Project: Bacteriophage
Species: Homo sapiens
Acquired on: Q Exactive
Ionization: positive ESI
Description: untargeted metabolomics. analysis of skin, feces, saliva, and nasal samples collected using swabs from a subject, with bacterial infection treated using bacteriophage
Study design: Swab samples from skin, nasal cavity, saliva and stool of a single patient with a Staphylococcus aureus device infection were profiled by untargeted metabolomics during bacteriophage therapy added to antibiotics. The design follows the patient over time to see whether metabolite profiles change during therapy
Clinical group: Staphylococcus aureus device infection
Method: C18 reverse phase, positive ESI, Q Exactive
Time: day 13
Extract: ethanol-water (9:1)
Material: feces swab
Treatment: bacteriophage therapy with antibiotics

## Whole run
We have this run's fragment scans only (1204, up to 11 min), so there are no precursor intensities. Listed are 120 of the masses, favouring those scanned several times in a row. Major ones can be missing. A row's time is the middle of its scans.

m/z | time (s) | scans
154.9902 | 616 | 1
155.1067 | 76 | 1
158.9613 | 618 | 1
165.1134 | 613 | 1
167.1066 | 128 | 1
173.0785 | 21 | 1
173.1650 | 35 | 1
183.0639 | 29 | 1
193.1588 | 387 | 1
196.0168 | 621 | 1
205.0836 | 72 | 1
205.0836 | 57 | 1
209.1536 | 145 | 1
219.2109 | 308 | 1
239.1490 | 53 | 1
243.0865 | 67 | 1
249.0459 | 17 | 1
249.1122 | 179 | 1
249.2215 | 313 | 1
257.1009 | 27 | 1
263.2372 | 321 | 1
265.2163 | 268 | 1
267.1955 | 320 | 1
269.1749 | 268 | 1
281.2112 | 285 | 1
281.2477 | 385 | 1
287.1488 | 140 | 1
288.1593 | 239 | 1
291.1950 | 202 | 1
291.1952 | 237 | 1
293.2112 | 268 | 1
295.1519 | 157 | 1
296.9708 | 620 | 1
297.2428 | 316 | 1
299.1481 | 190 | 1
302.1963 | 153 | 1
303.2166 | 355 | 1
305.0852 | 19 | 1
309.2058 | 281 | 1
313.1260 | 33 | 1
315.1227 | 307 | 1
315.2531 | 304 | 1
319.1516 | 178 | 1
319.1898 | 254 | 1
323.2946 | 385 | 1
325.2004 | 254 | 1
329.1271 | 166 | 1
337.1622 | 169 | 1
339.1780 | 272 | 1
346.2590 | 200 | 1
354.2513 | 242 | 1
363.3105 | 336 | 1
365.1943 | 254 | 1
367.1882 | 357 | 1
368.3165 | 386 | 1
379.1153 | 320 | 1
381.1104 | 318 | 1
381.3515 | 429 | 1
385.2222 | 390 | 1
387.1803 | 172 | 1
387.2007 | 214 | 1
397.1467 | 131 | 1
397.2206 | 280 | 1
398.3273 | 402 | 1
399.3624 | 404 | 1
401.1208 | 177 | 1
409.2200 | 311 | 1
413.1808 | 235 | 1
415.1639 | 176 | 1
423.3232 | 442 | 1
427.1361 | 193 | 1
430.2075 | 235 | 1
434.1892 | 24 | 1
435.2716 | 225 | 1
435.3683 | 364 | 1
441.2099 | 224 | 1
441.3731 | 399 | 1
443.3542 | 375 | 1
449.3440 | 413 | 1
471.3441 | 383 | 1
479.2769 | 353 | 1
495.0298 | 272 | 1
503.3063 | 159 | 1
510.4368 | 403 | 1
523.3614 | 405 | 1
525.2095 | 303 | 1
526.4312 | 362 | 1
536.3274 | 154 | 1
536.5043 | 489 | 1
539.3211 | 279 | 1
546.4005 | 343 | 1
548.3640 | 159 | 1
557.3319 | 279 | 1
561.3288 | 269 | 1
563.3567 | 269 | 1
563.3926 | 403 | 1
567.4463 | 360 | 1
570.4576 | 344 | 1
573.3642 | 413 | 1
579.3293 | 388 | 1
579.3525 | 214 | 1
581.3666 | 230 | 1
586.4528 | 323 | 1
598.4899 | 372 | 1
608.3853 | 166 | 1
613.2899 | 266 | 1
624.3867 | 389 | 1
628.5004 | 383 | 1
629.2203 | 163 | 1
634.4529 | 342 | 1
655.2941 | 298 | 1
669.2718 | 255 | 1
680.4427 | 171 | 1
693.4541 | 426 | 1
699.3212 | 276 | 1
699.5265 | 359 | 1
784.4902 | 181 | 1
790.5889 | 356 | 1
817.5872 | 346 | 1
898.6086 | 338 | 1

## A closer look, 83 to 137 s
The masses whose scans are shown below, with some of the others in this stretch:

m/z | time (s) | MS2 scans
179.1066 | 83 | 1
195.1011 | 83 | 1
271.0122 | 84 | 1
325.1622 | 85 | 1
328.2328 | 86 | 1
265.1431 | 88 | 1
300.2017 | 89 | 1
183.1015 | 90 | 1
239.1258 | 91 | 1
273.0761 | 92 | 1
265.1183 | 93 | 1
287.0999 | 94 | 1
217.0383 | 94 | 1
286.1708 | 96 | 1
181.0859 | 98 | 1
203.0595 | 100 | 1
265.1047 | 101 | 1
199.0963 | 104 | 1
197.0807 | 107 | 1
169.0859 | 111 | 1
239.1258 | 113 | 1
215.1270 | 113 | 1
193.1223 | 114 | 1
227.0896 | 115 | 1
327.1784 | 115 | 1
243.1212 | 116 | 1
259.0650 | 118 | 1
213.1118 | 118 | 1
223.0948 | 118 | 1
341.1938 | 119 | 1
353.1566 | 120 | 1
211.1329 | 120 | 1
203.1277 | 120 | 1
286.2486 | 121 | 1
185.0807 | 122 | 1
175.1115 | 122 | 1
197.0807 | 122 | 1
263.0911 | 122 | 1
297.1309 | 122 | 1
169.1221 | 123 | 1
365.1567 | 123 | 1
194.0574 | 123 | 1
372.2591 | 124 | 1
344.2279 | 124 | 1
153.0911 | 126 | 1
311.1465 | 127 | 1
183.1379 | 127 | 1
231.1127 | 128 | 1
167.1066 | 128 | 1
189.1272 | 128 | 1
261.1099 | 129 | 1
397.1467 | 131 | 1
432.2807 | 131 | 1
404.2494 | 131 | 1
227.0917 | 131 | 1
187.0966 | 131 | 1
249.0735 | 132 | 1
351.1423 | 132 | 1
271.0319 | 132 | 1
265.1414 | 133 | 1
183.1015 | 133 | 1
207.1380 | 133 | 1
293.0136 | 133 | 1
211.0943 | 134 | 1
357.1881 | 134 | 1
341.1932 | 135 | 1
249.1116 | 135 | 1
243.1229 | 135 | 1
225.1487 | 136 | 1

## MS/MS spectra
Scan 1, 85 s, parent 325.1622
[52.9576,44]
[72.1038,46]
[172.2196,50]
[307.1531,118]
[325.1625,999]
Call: Best ion formula, uncertain: C15H26NaO6+.

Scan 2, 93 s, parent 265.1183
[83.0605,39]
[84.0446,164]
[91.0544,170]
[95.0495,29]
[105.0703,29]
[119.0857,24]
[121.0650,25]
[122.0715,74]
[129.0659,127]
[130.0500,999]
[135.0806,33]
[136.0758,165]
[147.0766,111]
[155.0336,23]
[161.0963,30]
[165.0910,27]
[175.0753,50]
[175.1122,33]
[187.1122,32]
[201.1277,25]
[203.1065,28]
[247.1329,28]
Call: Formula C13H16N2O4, ion [M+H]+. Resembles Phenylacetylglutamine (OC(Cc1ccccc1)=NC(CCC(=N)O)C(=O)O) but not peak for peak; possibly an isomer. (Organic acids and derivatives > Carboxylic acids and derivatives).
Assigned peaks:
83.0605 C4H7N2+
84.0446 C4H6NO+
91.0544 C7H7+
129.0659 C5H9N2O2+
130.0500 C5H8NO3+
136.0758 C8H10NO+
147.0766 C5H11N2O3+

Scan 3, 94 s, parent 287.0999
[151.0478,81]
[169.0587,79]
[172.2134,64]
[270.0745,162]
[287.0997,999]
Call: Comes out with scan 2, and the two masses fit one molecule, C13H16N2O4, as [M+H]+ there and [M+Na]+ here. [M+Na]+ of C13H16N2O4; a weak lead is Phenylacetylglutamine, NC(=O)CCC(NC(=O)Cc1ccccc1)C(=O)O or something close to it. Estimated probability 0.52. Class: Carboxylic acids and derivatives.
Assigned peaks:
151.0478 C5H8N2NaO2+
169.0587 C5H10N2NaO3+
270.0745 C13H13NNaO4+ loss of NH3
287.0997 precursor
Candidates for C13H16N2O4 [M+Na]+, with the chance of each:
Phenylacetylglutamine, NC(=O)CCC(NC(=O)Cc1ccccc1)C(=O)O (41%)
not listed (59%)

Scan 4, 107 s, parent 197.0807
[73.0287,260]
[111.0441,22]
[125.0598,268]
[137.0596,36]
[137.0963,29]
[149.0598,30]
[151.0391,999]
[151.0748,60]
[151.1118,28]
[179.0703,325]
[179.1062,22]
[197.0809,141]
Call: [M+H]+ of C10H12O4; best candidate, uncertain: beta-Hydroxypropiovanillone, COc1cc(C(=O)CCO)ccc1O. Estimated probability 0.58. Class: Organooxygen compounds.
Assigned peaks:
73.0287 C3H5O2+
125.0598 C7H9O2+ loss of C3H4O2
151.0391 C8H7O3+ loss of C2H6O
151.0748 C9H11O2+ loss of CH2O2
179.0703 C10H11O3+ loss of H2O
197.0809 precursor
Candidates for C10H12O4 [M+H]+, with the chance of each:
beta-Hydroxypropiovanillone, COc1cc(C(=O)CCO)ccc1O (58%)
3-hydroxy-1-(3-hydroxy-4-methoxyphenyl)propan-1-one, COc1ccc(C(=O)CCO)cc1O (3%)
not listed (39%)

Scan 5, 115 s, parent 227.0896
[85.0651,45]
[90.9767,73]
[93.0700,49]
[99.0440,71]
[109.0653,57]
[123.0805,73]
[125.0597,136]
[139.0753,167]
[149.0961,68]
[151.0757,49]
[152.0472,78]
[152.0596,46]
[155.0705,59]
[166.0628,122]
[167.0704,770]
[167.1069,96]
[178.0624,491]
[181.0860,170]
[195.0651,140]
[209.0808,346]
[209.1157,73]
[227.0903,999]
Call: By mass alone: 167.0704 C9H11O3+, 155.0705 C8H11O3+, 149.0961 C10H13O+, 125.0597 C7H9O2+, 123.0805 C8H11O+, 99.0440 C5H7O2+, 93.0700 C7H9+, 85.0651 C5H9O+.

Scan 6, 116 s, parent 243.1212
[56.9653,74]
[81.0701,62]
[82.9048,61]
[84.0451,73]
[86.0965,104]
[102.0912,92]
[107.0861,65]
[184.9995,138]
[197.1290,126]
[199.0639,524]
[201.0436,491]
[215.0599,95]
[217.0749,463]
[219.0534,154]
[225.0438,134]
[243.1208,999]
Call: By mass alone: 102.0912 C5H12NO+, 86.0965 C5H12N+, 81.0701 C6H9+. Commonly read as 86.0965 (leucine or isoleucine immonium), though other structures fit.

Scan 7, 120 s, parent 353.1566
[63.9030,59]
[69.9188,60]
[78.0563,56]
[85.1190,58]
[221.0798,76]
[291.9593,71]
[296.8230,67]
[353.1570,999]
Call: Best ion formula, uncertain: C16H26NaO7+. This scan alone may not settle the call.

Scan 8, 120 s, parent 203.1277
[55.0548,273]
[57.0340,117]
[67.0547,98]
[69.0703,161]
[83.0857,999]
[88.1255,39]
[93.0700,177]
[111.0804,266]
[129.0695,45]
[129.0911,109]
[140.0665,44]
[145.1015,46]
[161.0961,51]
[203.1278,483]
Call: Ion formula C10H19O4+; adduct and structure open. Estimated probability 1.00.
Assigned peaks:
55.0548 C4H7+
57.0340 C3H5O+
67.0547 C5H7+
69.0703 C5H9+
83.0857 C6H11+
93.0700 C7H9+
111.0804 C7H11O+ loss of C3H8O3
129.0911 C7H13O2+ loss of C3H6O2
203.1278 precursor
Candidates, with the chance of each:
O=C(CCCCCCO)OCC(O)CO as [M+H-H2O]+ (in silico) (11%)
2,3-dihydroxypropyl hept-4-enoate, CCC=CCCC(=O)OCC(O)CO as [M+H]+ (4%)
not listed (85%)

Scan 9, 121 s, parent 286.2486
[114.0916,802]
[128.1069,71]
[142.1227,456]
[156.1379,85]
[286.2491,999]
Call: Ion formula C15H32N3O2+; adduct and structure open. This scan alone may not settle the call. Estimated probability 0.94.
Assigned peaks:
114.0916 C6H12NO+
128.1069 C7H14NO+
142.1227 C8H16NO+
156.1379 C9H18NO+
286.2491 precursor

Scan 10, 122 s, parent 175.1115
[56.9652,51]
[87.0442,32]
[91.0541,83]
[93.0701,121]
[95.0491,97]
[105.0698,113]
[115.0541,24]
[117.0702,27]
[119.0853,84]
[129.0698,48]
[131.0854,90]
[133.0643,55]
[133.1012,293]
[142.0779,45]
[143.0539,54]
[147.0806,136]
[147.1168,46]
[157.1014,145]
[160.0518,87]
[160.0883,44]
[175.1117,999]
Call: Ion formula C12H15O+; adduct and structure open. Estimated probability 1.00.
Assigned peaks:
91.0541 C7H7+ loss of C5H8O
93.0701 C7H9+ loss of C5H6O
95.0491 C6H7O+ loss of C6H8
105.0698 C8H9+ loss of C4H6O
115.0541 C9H7+ loss of C3H8O
117.0702 C9H9+ loss of C3H6O
119.0853 C9H11+ loss of C3H4O
129.0698 C10H9+ loss of C2H6O
131.0854 C10H11+ loss of C2H4O
133.0643 C9H9O+ loss of C3H6
133.1012 C10H13+ loss of C2H2O
142.0779 C11H10+•
147.0806 C10H11O+ loss of C2H4
147.1168 C11H15+ loss of CO
157.1014 C12H13+ loss of H2O
160.0883 C11H12O+•
175.1117 precursor

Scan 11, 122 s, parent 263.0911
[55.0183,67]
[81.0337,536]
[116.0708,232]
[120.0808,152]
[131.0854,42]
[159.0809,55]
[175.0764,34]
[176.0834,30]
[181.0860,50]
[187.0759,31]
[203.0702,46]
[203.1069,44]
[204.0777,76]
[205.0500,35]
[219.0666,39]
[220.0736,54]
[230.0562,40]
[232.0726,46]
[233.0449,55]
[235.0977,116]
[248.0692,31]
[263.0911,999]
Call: By mass alone: 131.0854 C10H11+, 120.0808 C8H10N+, 116.0708 C5H10NO2+, 81.0337 C5H5O+, 55.0183 C3H3O+. Commonly read as 120.0808 (phenylalanine immonium), though other structures fit.

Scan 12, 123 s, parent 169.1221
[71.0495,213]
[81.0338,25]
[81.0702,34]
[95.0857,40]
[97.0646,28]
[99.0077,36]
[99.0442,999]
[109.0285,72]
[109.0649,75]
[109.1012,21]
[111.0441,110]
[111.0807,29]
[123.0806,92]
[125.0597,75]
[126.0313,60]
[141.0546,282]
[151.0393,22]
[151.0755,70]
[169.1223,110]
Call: Likely formula C10H16O2 ([M+H]+, ion C10H17O2+). Estimated probability 0.86.
Assigned peaks:
71.0495 C4H7O+ loss of C6H10O
99.0442 C5H7O2+ loss of C5H10
109.0649 C7H9O+ loss of C3H8O
111.0441 C6H7O2+ loss of C4H10
123.0806 C8H11O+ loss of C2H6O
125.0597 C7H9O2+ loss of C3H8
169.1223 precursor

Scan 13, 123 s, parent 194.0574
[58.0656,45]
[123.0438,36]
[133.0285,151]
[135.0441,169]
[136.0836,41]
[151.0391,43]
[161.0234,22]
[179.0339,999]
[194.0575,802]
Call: Probably not a sample metabolite as such: calcium adduct ion, CaC4H14N2O4+. Estimated probability 0.63.

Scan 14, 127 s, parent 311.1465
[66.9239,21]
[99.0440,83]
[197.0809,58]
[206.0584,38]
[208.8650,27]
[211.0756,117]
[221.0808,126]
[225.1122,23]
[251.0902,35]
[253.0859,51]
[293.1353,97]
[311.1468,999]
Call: Best ion formula, uncertain: C14H24NaO6+. This scan alone may not settle the call.

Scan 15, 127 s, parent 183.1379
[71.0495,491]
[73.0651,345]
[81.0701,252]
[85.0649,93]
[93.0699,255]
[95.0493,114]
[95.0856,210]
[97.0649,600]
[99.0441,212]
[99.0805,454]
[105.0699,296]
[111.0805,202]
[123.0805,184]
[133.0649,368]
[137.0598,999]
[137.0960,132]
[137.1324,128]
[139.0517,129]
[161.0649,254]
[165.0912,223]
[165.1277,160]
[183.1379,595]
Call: Likely formula C11H18O2 ([M+H]+, ion C11H19O2+). Estimated probability 0.81.
Assigned peaks:
71.0495 C4H7O+
73.0651 C4H9O+
81.0701 C6H9+
85.0649 C5H9O+ loss of C6H10O
93.0699 C7H9+ loss of C4H10O2
95.0493 C6H7O+ loss of C5H12O
95.0856 C7H11+ loss of C4H8O2
97.0649 C6H9O+ loss of C5H10O
99.0441 C5H7O2+ loss of C6H12
99.0805 C6H11O+ loss of C5H8O
105.0699 C8H9+
111.0805 C7H11O+ loss of C4H8O
123.0805 C8H11O+ loss of C3H8O
137.0960 C9H13O+ loss of C2H6O
137.1324 C10H17+ loss of CH2O2
165.1277 C11H17O+ loss of H2O
183.1379 precursor

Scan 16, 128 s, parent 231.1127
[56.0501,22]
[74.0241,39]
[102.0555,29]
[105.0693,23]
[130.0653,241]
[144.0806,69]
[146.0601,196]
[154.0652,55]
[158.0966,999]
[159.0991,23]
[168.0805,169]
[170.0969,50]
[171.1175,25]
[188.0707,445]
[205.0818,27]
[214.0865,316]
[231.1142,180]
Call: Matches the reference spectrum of Tetrahydroharman-3-carboxylic acid. Formula C13H14N2O2, ion [M+H]+, structure CC1NC(C(=O)O)Cc2c1[nH]c1ccccc21. (Alkaloids and derivatives / Harmala alkaloids).
Assigned peaks:
56.0501 C3H6N+
74.0241 C2H4NO2+
102.0555 C4H8NO2+
130.0653 C9H8N+ indolylmethyl (quinolinium)
144.0806 C10H10N+ loss of C3H5NO2
146.0601 C9H8NO+ loss of C4H7NO
154.0652 C11H8N+ loss of C2H7NO2
158.0966 C11H12N+ loss of C2H3NO2
168.0805 C12H10N+ loss of CH5NO2
170.0969 C12H12N+ loss of CH3NO2
188.0707 C11H10NO2+ loss of C2H5N
214.0865 C13H12NO2+ loss of NH3
231.1142 precursor

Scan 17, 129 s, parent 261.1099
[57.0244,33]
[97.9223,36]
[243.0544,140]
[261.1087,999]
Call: Best ion formula, uncertain: C13H18NaO4+. May be an in-source fragment.

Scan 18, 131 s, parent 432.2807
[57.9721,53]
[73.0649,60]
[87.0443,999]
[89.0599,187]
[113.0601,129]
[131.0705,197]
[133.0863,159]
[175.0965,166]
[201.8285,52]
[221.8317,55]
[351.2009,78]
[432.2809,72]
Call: Likely Nonaethylene glycol, OCCOCCOCCOCCOCCOCCOCCOCCOCCO (C18H38O10, [M+NH4]+). Estimated probability 0.77. Class: Organooxygen compounds.
Assigned peaks:
73.0649 C4H9O+
87.0443 C4H7O2+
89.0599 C4H9O2+
113.0601 C6H9O2+
131.0705 C6H11O3+
133.0863 C6H13O3+
175.0965 C8H15O4+
351.2009 C16H31O8+
432.2809 precursor
Candidates for C18H38O10 [M+NH4]+, with the chance of each:
Nonaethylene glycol, OCCOCCOCCOCCOCCOCCOCCOCCOCCO (77%)
not listed (23%)

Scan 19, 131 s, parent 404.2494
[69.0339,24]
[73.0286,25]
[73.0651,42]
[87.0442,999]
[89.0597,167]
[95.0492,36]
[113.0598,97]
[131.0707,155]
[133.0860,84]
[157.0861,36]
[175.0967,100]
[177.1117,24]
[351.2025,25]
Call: Best ion formula, uncertain: C16H38NO10+. Another ion of the same compound would help confirm this. Estimated probability 0.89.
Assigned peaks:
73.0651 C4H9O+
87.0442 C4H7O2+
89.0597 C4H9O2+
113.0598 C6H9O2+
131.0707 C6H11O3+
133.0860 C6H13O3+
175.0967 C8H15O4+

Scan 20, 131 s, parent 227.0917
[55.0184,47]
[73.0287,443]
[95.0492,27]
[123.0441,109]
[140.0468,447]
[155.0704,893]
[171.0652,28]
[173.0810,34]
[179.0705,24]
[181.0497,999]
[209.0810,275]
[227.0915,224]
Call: Likely COc1cc(C(=O)CCO)cc(OC)c1O (C11H14O5, [M+H]+). Estimated probability 0.73. Class: Organooxygen compounds.
Assigned peaks:
55.0184 C3H3O+
73.0287 C3H5O2+
123.0441 C7H7O2+
140.0468 C7H8O3+•
155.0704 C8H11O3+ loss of C3H4O2
181.0497 C9H9O4+ loss of C2H6O
209.0810 C11H13O4+ loss of H2O
227.0915 precursor
Candidates for C11H14O5 [M+H]+, with the chance of each:
COc1cc(C(=O)CCO)cc(OC)c1O (73%)
not listed (27%)

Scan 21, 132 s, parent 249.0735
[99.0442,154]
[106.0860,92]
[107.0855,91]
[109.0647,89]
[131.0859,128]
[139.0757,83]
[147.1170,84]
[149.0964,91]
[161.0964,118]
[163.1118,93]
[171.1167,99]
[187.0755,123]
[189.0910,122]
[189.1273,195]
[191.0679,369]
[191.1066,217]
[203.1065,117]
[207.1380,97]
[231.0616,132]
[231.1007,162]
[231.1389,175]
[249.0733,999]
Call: Appears at about the same time as scan 20, and together they fit one molecule, C11H14O5, as [M+H]+ there and [M+Na]+ here. The ion is then C11H14NaO5+.

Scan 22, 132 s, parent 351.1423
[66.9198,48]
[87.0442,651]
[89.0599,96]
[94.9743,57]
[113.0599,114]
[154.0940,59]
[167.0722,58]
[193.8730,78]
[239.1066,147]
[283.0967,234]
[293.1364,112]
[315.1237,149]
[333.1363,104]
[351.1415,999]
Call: By mass alone: 113.0599 C6H9O2+, 89.0599 C4H9O2+, 87.0442 C4H7O2+.

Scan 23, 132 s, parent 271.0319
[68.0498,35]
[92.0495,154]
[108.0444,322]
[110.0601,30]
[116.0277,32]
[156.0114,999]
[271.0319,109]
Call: Neutral formula C9H10N4O2S2 ([M+H]+); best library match sulfamethizole, SMILES Cc1nnc(NS(=O)(=O)c2ccc(N)cc2)s1. (Benzene and substituted derivatives).
Assigned peaks:
92.0495 C6H6N+
108.0444 C6H6NO+
110.0601 C6H8NO+
116.0277 C3H6N3S+
156.0114 C6H6NO2S+
271.0319 precursor

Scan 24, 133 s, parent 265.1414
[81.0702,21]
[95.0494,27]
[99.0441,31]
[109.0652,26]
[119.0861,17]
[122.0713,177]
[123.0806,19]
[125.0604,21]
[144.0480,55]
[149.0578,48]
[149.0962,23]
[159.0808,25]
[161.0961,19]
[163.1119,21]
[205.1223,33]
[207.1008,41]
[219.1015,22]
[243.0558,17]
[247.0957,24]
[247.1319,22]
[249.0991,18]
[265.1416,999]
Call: Best ion formula, uncertain: C13H22NaO4+. This scan alone may not settle the call.

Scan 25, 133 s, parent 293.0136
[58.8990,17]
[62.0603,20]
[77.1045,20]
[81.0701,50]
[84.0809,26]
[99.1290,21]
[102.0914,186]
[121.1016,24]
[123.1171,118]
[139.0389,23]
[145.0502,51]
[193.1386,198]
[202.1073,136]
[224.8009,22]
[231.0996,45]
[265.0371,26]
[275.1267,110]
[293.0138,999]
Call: Elutes with scan 23, and together they fit one molecule, C9H10N4O2S2, as [M+H]+ there and [M+Na]+ here. The ion is then C9H10N4NaO2S2+.

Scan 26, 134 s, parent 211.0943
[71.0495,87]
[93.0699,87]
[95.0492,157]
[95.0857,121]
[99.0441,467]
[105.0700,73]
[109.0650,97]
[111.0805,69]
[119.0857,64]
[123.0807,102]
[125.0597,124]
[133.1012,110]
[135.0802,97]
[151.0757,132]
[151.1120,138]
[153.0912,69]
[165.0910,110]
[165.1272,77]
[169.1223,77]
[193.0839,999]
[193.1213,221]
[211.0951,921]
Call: Likely formula C9H16O4 ([M+Na]+, ion C9H16NaO4+). Estimated probability 0.76.
Assigned peaks:
71.0495 C4H7O+
93.0699 C7H9+
95.0492 C6H7O+
95.0857 C7H11+
99.0441 C5H7O2+
105.0700 C8H9+
109.0650 C7H9O+
111.0805 C7H11O+
119.0857 C9H11+
123.0807 C8H11O+
125.0597 C7H9O2+
135.0802 C9H11O+
151.0757 C9H11O2+
153.0912 C9H13O2+
193.0839 C9H14NaO3+ loss of H2O
211.0951 precursor
Candidates for C9H16O4 [M+Na]+, with the chance of each:
Azelaic acid, O=C(O)CCCCCCCC(=O)O (30%)
Eucommiol, OCCC1C(CO)=C(CO)CC1O (5%)
not listed (65%)

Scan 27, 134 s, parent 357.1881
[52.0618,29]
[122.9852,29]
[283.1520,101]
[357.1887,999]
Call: Best ion formula, uncertain: C16H30NaO7+. This scan alone may not settle the call. Estimated probability 0.82.
Assigned peaks:
283.1520 C13H24NaO5+ loss of C3H6O2
357.1887 precursor

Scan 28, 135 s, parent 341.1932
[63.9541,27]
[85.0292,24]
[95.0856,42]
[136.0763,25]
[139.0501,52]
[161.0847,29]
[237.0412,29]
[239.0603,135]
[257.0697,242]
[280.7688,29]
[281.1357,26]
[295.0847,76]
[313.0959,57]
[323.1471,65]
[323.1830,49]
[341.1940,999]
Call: Mass differences fit H2O to 323.1830. By mass alone: 139.0501 C6H7N2O2+, 95.0856 C7H11+.

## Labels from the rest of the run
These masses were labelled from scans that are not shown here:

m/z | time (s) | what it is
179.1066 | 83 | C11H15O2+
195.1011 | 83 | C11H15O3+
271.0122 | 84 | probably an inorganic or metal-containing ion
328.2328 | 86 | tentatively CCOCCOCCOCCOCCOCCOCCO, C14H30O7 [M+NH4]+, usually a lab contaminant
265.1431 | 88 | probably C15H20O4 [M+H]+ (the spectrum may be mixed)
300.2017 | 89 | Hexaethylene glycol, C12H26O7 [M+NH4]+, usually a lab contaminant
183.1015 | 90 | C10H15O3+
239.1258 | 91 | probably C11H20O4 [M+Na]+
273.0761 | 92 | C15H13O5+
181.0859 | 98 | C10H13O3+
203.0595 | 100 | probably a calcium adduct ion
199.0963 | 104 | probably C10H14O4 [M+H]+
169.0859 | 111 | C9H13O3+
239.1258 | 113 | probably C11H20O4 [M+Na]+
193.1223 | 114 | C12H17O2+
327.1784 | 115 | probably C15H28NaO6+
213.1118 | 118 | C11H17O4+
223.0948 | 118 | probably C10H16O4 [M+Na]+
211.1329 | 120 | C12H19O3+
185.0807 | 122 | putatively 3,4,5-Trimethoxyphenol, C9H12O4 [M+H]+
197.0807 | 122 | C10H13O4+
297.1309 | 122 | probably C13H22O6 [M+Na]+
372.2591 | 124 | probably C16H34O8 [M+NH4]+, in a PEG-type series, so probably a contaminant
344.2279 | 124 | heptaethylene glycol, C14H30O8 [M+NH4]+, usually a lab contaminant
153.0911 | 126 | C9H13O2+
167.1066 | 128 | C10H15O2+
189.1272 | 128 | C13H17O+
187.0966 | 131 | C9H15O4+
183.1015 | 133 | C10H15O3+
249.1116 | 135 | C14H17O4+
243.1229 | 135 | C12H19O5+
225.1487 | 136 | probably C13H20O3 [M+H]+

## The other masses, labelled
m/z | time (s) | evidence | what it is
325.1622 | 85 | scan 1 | tentatively C15H26NaO6+
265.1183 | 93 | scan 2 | tentatively Phenylacetylglutamine or an isomer, C13H16N2O4 [M+H]+
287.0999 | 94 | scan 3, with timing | probably [M+Na]+ of the molecule that gives 265.1183 (tentatively Phenylacetylglutamine or an isomer)
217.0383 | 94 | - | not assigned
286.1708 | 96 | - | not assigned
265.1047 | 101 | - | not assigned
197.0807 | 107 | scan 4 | tentatively beta-Hydroxypropiovanillone, C10H12O4 [M+H]+
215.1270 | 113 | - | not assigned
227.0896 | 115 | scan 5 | not assigned
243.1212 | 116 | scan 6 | not assigned
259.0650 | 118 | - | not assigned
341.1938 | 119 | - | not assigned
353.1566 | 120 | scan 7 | tentatively C16H26NaO7+
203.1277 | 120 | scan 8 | C10H19O4+
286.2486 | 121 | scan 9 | probably C15H32N3O2+
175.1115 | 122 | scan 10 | C12H15O+
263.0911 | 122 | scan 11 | not assigned
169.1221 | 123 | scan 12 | probably C10H16O2 [M+H]+
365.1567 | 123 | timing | probably [M+K]+ of the molecule that gives 344.2279 (heptaethylene glycol), usually a lab contaminant
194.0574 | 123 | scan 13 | probably a calcium adduct ion
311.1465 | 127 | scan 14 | tentatively C14H24NaO6+
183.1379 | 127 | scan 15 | probably C11H18O2 [M+H]+
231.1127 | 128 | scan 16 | putatively Tetrahydroharman-3-carboxylic acid, C13H14N2O2 [M+H]+
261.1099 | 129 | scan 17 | tentatively C13H18NaO4+
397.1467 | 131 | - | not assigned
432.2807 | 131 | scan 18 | likely Nonaethylene glycol, C18H38O10 [M+NH4]+, usually a lab contaminant
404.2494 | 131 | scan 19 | tentatively C16H38NO10+, in a PEG-type series, so probably a contaminant
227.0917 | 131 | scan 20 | likely COc1cc(C(=O)CCO)cc(OC)c1O, C11H14O5 [M+H]+
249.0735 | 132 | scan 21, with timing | probably [M+Na]+ of the molecule that gives 227.0917 (likely COc1cc(C(=O)CCO)cc(OC)c1O)
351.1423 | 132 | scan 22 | not assigned
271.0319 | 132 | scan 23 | putatively sulfamethizole, C9H10N4O2S2 [M+H]+, often an added standard
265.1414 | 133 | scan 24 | tentatively C13H22NaO4+
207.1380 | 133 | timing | probably [M+H-H2O]+ of the molecule that gives 225.1487 (C13H20O3)
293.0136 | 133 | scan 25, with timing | probably [M+Na]+ of the molecule that gives 271.0319 (putatively sulfamethizole), often an added standard
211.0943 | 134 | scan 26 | probably C9H16O4 [M+Na]+
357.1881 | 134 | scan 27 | tentatively C16H30NaO7+
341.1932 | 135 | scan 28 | not assigned

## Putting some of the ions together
- At 93 s, 2 masses probably come from one molecule, tentatively Phenylacetylglutamine or an isomer (C13H16N2O4): 265.1183 [M+H]+ and 287.0999 [M+Na]+.
- At 124 s, 2 masses probably come from one molecule, heptaethylene glycol (C14H30O8), usually a lab contaminant: 344.2279 [M+NH4]+ and 365.1567 [M+K]+.
- At 131 s, 2 masses probably come from one molecule, likely COc1cc(C(=O)CCO)cc(OC)c1O (C11H14O5): 227.0917 [M+H]+ and 249.0735 [M+Na]+.
- At 132 s, 2 masses probably come from one molecule, putatively sulfamethizole (C9H10N4O2S2), often an added standard: 271.0319 [M+H]+ and 293.0136 [M+Na]+.
- At 136 s, 2 masses probably come from one molecule, C13H20O3: 225.1487 [M+H]+ and 207.1380 [M+H-H2O]+.